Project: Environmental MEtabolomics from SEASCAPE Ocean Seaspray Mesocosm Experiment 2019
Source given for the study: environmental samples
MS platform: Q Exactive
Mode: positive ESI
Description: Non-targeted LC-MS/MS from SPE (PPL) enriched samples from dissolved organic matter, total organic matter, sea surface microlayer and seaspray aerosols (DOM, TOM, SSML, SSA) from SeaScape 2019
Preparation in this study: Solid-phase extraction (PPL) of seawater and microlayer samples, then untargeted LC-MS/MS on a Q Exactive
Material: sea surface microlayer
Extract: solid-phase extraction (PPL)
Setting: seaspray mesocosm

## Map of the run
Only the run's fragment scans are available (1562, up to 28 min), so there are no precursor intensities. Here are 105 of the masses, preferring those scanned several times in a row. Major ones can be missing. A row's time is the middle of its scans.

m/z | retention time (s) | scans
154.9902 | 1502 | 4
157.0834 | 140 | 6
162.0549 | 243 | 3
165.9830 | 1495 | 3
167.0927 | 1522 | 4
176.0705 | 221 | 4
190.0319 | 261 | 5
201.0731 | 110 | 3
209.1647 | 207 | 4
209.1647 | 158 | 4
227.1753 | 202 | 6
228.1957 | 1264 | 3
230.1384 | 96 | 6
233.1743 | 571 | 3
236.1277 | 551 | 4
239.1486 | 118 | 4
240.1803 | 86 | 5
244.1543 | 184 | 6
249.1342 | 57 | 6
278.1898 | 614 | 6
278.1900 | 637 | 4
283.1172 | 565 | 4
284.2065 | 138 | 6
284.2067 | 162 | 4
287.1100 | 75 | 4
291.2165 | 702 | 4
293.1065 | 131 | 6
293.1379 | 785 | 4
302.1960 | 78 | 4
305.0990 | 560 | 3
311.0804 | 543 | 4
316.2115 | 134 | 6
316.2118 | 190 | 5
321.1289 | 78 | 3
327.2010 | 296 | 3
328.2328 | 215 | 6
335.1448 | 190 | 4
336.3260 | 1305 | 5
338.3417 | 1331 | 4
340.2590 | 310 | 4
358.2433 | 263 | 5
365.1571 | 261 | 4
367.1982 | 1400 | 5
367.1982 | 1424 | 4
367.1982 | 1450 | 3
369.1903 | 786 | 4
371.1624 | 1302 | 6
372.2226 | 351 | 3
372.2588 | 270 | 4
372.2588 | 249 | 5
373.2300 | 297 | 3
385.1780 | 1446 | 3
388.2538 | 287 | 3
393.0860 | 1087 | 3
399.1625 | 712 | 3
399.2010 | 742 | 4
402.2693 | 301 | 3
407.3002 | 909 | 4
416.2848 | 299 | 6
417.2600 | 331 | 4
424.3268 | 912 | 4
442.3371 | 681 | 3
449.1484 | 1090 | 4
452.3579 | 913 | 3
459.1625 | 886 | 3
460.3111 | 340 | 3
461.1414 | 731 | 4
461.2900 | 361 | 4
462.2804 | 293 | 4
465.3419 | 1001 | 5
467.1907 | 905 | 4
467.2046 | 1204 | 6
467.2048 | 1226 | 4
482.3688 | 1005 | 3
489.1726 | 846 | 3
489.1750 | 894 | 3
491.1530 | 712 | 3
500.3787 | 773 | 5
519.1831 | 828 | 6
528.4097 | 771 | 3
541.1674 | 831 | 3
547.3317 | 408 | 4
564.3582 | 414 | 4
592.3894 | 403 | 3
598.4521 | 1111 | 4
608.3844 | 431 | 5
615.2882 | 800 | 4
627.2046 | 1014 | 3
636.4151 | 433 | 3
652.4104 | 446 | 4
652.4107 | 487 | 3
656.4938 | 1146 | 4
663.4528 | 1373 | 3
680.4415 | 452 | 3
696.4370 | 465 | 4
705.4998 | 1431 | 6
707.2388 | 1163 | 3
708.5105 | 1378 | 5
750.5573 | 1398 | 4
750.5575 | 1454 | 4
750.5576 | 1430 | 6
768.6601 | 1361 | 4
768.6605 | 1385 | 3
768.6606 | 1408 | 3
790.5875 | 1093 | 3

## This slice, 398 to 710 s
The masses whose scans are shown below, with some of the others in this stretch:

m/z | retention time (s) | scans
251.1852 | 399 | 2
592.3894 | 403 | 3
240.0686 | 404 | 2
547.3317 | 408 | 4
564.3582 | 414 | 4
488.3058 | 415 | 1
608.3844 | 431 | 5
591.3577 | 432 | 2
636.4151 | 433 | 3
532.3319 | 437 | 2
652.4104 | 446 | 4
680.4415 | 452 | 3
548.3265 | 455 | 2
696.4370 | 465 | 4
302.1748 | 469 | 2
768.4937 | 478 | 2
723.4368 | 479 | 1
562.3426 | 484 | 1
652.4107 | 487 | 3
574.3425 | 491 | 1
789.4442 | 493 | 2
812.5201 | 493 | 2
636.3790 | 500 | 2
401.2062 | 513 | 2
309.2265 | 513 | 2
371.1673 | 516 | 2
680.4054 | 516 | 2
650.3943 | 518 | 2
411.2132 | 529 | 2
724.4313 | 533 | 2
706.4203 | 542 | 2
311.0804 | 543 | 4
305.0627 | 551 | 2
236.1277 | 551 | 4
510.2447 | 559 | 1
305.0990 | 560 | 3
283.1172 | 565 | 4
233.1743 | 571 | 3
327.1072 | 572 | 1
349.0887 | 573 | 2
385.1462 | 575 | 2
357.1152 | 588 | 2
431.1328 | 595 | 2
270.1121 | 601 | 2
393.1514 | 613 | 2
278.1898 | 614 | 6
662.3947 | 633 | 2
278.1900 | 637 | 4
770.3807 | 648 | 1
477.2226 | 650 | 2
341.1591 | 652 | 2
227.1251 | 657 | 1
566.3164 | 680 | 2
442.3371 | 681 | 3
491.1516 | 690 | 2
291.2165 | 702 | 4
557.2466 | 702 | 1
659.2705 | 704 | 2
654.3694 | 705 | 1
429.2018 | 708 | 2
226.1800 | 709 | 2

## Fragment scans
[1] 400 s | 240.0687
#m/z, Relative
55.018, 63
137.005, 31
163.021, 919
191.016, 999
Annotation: Composition C11H14NO3S+; not identified further.
Peak assignments:
55.018: C3H3O+
163.021: C9H7OS+ (C2H7NO2 lost)
191.016: C10H7O2S+

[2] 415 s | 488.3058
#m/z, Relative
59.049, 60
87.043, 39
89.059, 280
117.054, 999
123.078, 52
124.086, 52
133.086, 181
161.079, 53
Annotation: Likely formula C21H42O11 ([M+NH4]+, ion C21H46NO11+). Class: Carboxylic acids and derivatives.
Peak assignments:
59.049: C3H7O+
89.059: C4H9O2+
117.054: C5H9O3+
133.086: C6H13O3+
161.079: C7H13O4+
Candidates for C21H42O11 [M+NH4]+, with the chance of each:
CCOCCOCCOCCOCCOCCOCCOCCOCCOCC(=O)OC, p=38%
CCOC(=O)CCOCCOCCOCCOCCOCCOCCOCCOCCO, p=25%
something else, p=37%

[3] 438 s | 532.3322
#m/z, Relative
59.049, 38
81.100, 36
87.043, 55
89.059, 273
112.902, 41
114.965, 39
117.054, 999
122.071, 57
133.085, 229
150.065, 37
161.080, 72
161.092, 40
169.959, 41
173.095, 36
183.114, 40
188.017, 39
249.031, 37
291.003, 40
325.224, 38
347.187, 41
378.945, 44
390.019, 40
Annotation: Likely formula C23H46O12 ([M+NH4]+, ion C23H50NO12+). Class: Carboxylic acids and derivatives.
Peak assignments:
87.043: C4H7O2+
89.059: C4H9O2+
117.054: C5H9O3+
133.085: C6H13O3+
161.080: C7H13O4+

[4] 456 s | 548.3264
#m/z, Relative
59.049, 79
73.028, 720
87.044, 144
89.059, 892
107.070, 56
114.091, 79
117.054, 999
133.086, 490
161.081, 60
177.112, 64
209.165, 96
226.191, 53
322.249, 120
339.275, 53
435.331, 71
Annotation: Likely formula C23H46O13 ([M+NH4]+, ion C23H50NO13+). Class: Carboxylic acids and derivatives.
Peak assignments:
59.049: C3H7O+
73.028: C3H5O2+
87.044: C4H7O2+
89.059: C4H9O2+
107.070: C4H11O3+
117.054: C5H9O3+
133.086: C6H13O3+
161.081: C7H13O4+
177.112: C8H17O4+
322.249: C20H34O3+•
Candidates for C23H46O13 [M+NH4]+, with the chance of each:
O=C(O)CCOCCOCCOCCOCCOCCOCCOCCOCCOCCOCCO, p=23%
COC(=O)COCCOCCOCCOCCOCCOCCOCCOCCOCCOCCO, p=7%
O=COCCOCCOCCOCCOCCOCCOCCOCCOCCOCCOCCO (in silico), p=6%
something else, p=64%

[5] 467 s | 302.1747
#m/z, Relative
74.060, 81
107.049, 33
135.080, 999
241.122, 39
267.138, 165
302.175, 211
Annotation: Composition C18H24NO3+; not identified further. Class: Benzene and substituted derivatives.
Peak assignments:
74.060: C3H8NO+
135.080: C9H11O+
267.138: C18H19O2+ (H2O + NH3 lost)
302.175: precursor

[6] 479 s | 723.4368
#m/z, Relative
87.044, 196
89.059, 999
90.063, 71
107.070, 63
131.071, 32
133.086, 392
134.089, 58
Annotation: HO-PEG16-OH, OCCOCCOCCOCCOCCOCCOCCOCCOCCOCCOCCOCCOCCOCCOCCOCCO; C32H66O17, [M+H]+. No standard was run. Class: Organooxygen compounds.
Peak assignments:
87.044: C4H7O2+
89.059: C4H9O2+ (piece *CCOCCO)
107.070: C4H11O3+ (piece *OCCOCCO)
133.086: C6H13O3+ (piece *CCOCCOCCO)
Candidates for C32H66O17 [M+H]+, with the chance of each:
HO-PEG16-OH, OCCOCCOCCOCCOCCOCCOCCOCCOCCOCCOCCOCCOCCOCCOCCOCCO, p=94%
something else, p=6%

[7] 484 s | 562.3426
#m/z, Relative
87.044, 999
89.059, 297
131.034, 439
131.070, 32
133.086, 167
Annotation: Likely formula C24H48O13 ([M+NH4]+, ion C24H52NO13+). Class: Organooxygen compounds.
Peak assignments:
87.044: C4H7O2+
89.059: C4H9O2+
131.034: C5H7O4+
133.086: C6H13O3+
Candidates for C24H48O13 [M+NH4]+, with the chance of each:
CC(=O)OCCOCCOCCOCCOCCOCCOCCOCCOCCOCCOCCO (in silico), p=22%
something else, p=78%

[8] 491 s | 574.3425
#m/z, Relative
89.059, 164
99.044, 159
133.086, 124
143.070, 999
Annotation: Likely formula C25H48O13 ([M+NH4]+, ion C25H52NO13+).
Peak assignments:
89.059: C4H9O2+
99.044: C5H7O2+
133.086: C6H13O3+
143.070: C7H11O3+
Candidates for C25H48O13 [M+NH4]+, with the chance of each:
C=CC(=O)OCCOCCOCCOCCOCCOCCOCCOCCOCCOCCOCCO, p=20%
CC(=O)CCC(=O)OCCOCCOCCOCCOCCOCCOCCOCCOCCOCCO (in silico), p=13%
something else, p=67%

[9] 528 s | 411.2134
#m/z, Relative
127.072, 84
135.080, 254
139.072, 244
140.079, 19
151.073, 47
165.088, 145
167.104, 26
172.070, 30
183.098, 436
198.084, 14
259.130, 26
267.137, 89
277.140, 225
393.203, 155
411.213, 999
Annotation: Likely formula C21H26N6O3 ([M+H]+, ion C21H27N6O3+).
Peak assignments:
135.080: C9H11O+
165.088: C6H9N6+
167.104: C6H11N6+
183.098: C6H11N6O+
259.130: C12H15N6O+
277.140: C12H17N6O2+
393.203: C21H25N6O2+ (H2O lost)
411.213: precursor
Candidates for C21H26N6O3 [M+H]+, with the chance of each:
CC(C)(c1ccc(O)cc1)c1ccc(OCC(O)CNc2nc(N)nc(N)n2)cc1 (in silico), p=21%
something else, p=79%

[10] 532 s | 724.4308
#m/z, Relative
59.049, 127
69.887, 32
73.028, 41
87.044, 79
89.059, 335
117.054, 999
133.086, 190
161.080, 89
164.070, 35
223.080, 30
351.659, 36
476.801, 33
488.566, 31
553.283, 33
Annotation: Likely formula C31H62O17 ([M+NH4]+, ion C31H66NO17+).
Peak assignments:
59.049: C3H7O+
73.028: C3H5O2+
87.044: C4H7O2+
89.059: C4H9O2+
117.054: C5H9O3+
133.086: C6H13O3+
161.080: C7H13O4+
Candidates for C31H62O17 [M+NH4]+, with the chance of each:
COC(=O)COCCOCCOCCOCCOCCOCCOCCOCCOCCOCCOCCOCCOCCOCCO, p=44%
O=C(O)CCOCCOCCOCCOCCOCCOCCOCCOCCOCCOCCOCCOCCOCCOCCO, p=9%
something else, p=47%

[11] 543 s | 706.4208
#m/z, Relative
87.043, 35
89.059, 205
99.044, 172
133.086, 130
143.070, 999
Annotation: Likely formula C31H60O16 ([M+NH4]+, ion C31H64NO16+).
Peak assignments:
89.059: C4H9O2+
99.044: C5H7O2+
133.086: C6H13O3+
143.070: C7H11O3+
Candidates for C31H60O16 [M+NH4]+, with the chance of each:
C=CC(=O)OCCOCCOCCOCCOCCOCCOCCOCCOCCOCCOCCOCCOCCOCCO, p=15%
CC(=O)CCC(=O)OCCOCCOCCOCCOCCOCCOCCOCCOCCOCCOCCOCCOCCO (in silico), p=8%
something else, p=77%

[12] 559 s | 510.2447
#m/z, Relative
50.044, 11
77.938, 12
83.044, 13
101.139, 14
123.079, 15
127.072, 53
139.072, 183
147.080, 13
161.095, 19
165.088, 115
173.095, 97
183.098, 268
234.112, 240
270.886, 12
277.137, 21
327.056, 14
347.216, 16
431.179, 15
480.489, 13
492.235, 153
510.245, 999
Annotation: Tentative composition C25H32N7O5+.
Peak assignments:
147.080: C10H11O+
165.088: C6H9N6+
173.095: C12H13O+
183.098: C6H11N6O+
234.112: C13H16NO3+
492.235: C25H30N7O4+ (H2O lost)
510.245: precursor
Candidates for C25H31N7O5 [M+H]+, with the chance of each:
CC(C)(c1ccc(OCC(O)CNc2nc(N)nc(N)n2)cc1)c1ccc(OCC2CNC(=O)O2)cc1 (in silico), p=19%
something else, p=81%

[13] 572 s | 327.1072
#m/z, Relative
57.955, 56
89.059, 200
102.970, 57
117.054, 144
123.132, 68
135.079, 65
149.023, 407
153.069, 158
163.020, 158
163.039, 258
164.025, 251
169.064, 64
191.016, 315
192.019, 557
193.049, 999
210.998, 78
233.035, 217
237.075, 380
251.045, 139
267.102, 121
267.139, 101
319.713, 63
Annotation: Likely formula C15H18O8 ([M+H]+, ion C15H19O8+). A better scan would help confirm this.
Peak assignments:
89.059: C4H9O2+
117.054: C5H9O3+
135.079: C9H11O+
149.023: C8H5O3+
153.069: C12H9+
163.039: C9H7O3+
169.064: C12H9O+
193.049: C10H9O4+
237.075: C12H13O5+ (C3H6O3 lost)

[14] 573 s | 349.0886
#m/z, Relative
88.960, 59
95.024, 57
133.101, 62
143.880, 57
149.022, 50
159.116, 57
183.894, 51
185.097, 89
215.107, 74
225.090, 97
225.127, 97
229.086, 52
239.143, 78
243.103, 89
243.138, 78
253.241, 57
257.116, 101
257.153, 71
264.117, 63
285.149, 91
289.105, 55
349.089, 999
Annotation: Elutes with scan 13, and together they fit one molecule, C15H18O8, as [M+H]+ there and [M+Na]+ here. So this ion is probably C15H18NaO8+.

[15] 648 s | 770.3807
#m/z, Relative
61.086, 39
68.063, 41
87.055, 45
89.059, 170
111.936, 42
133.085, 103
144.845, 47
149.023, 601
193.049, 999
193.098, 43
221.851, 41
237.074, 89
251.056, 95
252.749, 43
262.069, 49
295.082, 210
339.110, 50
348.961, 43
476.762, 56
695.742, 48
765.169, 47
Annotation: Tentative composition C34H60NO18+. Another ion of the same compound would help confirm this.
Peak assignments:
89.059: C4H9O2+
133.085: C6H13O3+
149.023: C8H5O3+
193.049: C10H9O4+
237.074: C12H13O5+

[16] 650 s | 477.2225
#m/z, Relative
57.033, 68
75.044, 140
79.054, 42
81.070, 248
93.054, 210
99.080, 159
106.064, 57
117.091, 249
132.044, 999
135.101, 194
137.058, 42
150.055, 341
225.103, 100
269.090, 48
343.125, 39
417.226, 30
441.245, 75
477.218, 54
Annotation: Likely formula C24H32N2O8 ([M+H]+, ion C24H33N2O8+).
Peak assignments:
57.033: C3H5O+
75.044: C3H7O2+
79.054: C6H7+
81.070: C6H9+
93.054: C3H9O3+
99.080: C6H11O+
106.064: C7H8N+
117.091: C6H13O2+
132.044: C8H6NO+
135.101: C6H15O3+
150.055: C8H8NO2+
477.218: precursor

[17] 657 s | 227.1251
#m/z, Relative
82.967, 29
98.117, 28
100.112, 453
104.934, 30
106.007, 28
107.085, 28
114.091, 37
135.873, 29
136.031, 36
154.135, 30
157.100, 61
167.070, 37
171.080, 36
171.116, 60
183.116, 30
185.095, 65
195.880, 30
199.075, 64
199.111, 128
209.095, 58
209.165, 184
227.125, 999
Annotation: Not annotated.

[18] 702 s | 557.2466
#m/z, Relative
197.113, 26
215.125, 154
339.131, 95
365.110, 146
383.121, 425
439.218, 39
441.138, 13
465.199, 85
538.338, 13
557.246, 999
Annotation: Likely formula C27H38N2O9 ([M+Na]+, ion C27H38N2NaO9+). Another ion of the same compound would help confirm this.
Peak assignments:
215.125: C9H20NaO4+
339.131: C17H20N2NaO4+
365.110: C18H18N2NaO5+
383.121: C18H20N2NaO6+
439.218: C23H32N2NaO5+
465.199: C24H30N2NaO6+ (C3H8O3 lost)
557.246: precursor

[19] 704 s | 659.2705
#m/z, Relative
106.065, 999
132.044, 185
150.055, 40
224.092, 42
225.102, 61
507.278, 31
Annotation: Likely formula C35H38N4O9 ([M+H]+, ion C35H39N4O9+). A better scan would help confirm this.
Peak assignments:
106.065: C7H8N+
132.044: C8H6NO+
150.055: C8H8NO2+
224.092: C11H14NO4+
225.102: C14H13N2O+
Candidates for C35H38N4O9 [M+H]+, with the chance of each:
O=C(Nc1ccc(Cc2ccc(NC(=O)OCC(O)CO)cc2)cc1)Nc1ccc(Cc2ccc(NC(=O)OCC(O)CO)cc2)cc1 (in silico), p=17%
something else, p=83%

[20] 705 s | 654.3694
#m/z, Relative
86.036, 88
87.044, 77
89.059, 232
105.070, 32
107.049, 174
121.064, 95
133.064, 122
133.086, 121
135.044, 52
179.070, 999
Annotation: By mass alone: 133.086 C6H13O3+, 121.064 C8H9O+, 107.049 C7H7O+, 89.059 C4H9O2+, 87.044 C4H7O2+. Often a marker: 89.059 (polyethylene glycol unit); isomers are possible.

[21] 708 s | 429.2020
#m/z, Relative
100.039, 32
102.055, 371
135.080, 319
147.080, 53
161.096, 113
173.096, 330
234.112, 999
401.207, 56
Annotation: Likely formula C23H28N2O6 ([M+H]+, ion C23H29N2O6+).
Peak assignments:
102.055: C4H8NO2+
135.080: C9H11O+
147.080: C10H11O+
161.096: C11H13O+
173.096: C12H13O+
234.112: C13H16NO3+
401.207: C22H29N2O5+ (CO lost)
Candidates for C23H28N2O6 [M+H]+, with the chance of each:
CC(C)(c1ccc(OCC(O)CNC=O)cc1)c1ccc(OCC2CNC(=O)O2)cc1 (in silico), p=15%
something else, p=85%

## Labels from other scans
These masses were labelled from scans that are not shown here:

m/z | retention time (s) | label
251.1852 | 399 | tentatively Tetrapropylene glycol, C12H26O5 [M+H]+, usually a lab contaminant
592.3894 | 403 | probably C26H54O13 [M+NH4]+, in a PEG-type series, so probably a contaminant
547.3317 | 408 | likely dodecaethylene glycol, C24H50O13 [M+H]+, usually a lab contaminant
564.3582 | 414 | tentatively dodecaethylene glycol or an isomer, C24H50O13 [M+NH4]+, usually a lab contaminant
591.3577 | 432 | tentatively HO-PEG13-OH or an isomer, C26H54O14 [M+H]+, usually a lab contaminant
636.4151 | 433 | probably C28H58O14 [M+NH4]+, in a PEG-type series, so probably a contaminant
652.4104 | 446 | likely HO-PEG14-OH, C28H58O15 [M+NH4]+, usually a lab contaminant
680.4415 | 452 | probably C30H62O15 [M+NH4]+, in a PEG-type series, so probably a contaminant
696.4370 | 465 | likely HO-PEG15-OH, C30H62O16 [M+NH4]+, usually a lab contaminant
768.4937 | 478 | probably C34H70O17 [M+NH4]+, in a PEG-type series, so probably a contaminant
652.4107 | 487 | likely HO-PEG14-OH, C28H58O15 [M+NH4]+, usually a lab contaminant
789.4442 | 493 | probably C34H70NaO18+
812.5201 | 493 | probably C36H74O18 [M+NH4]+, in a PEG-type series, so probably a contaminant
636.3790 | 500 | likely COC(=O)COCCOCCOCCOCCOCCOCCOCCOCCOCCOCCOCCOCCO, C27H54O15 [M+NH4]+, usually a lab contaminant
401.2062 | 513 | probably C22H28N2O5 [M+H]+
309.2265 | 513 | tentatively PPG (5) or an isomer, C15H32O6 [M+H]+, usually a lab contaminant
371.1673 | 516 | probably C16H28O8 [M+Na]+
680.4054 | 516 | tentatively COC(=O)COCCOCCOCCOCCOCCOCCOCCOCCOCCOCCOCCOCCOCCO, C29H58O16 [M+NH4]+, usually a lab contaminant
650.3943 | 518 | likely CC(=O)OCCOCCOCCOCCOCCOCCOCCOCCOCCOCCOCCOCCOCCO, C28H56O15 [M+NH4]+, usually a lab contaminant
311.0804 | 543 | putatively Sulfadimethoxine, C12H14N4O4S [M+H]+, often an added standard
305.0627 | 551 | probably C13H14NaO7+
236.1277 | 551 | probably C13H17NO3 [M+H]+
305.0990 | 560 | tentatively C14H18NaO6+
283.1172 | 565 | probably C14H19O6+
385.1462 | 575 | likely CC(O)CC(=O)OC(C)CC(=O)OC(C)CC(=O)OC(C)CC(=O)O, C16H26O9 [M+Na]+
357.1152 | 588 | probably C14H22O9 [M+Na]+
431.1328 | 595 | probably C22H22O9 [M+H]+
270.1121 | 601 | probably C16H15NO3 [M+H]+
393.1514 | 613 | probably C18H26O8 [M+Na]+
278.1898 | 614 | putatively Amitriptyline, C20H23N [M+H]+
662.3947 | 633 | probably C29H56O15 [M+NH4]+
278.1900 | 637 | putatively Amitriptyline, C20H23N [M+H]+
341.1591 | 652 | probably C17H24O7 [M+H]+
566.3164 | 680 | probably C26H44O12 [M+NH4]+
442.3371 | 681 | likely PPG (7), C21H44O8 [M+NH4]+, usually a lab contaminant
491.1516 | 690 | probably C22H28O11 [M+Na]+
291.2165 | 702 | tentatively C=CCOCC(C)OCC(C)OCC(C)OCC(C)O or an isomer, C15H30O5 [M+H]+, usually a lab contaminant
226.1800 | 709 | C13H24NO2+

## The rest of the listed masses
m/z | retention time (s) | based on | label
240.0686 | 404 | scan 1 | C11H14NO3S+
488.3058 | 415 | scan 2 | probably C21H42O11 [M+NH4]+
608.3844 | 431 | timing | probably [M+NH4]+ of the molecule that gives 591.3577 (tentatively HO-PEG13-OH or an isomer), usually a lab contaminant
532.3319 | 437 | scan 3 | probably C23H46O12 [M+NH4]+
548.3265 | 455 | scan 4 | probably C23H46O13 [M+NH4]+, in a PEG-type series, so probably a contaminant
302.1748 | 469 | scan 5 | C18H24NO3+
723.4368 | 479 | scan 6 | HO-PEG16-OH, C32H66O17 [M+H]+, usually a lab contaminant
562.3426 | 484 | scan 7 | probably C24H48O13 [M+NH4]+
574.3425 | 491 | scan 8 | probably C25H48O13 [M+NH4]+
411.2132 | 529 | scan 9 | probably C21H26N6O3 [M+H]+
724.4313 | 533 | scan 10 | probably C31H62O17 [M+NH4]+, in a PEG-type series, so probably a contaminant
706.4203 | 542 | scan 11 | probably C31H60O16 [M+NH4]+
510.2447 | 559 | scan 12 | tentatively C25H32N7O5+
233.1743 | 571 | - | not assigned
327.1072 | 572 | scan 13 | probably C15H18O8 [M+H]+
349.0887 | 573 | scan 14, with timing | probably [M+Na]+ of the molecule that gives 327.1072 (C15H18O8)
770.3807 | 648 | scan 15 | tentatively C34H60NO18+
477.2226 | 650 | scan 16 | probably C24H32N2O8 [M+H]+
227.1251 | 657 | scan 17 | not assigned
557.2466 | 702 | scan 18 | probably C27H38N2O9 [M+Na]+
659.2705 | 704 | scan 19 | probably C35H38N4O9 [M+H]+
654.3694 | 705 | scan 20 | not assigned
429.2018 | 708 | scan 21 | probably C23H28N2O6 [M+H]+

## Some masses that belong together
- At 432 s, 2 masses probably come from one molecule, tentatively HO-PEG13-OH or an isomer (C26H54O14), usually a lab contaminant: 591.3577 [M+H]+ and 608.3844 [M+NH4]+.
- At 572 s, 2 masses probably come from one molecule, C15H18O8: 327.1072 [M+H]+ and 349.0887 [M+Na]+.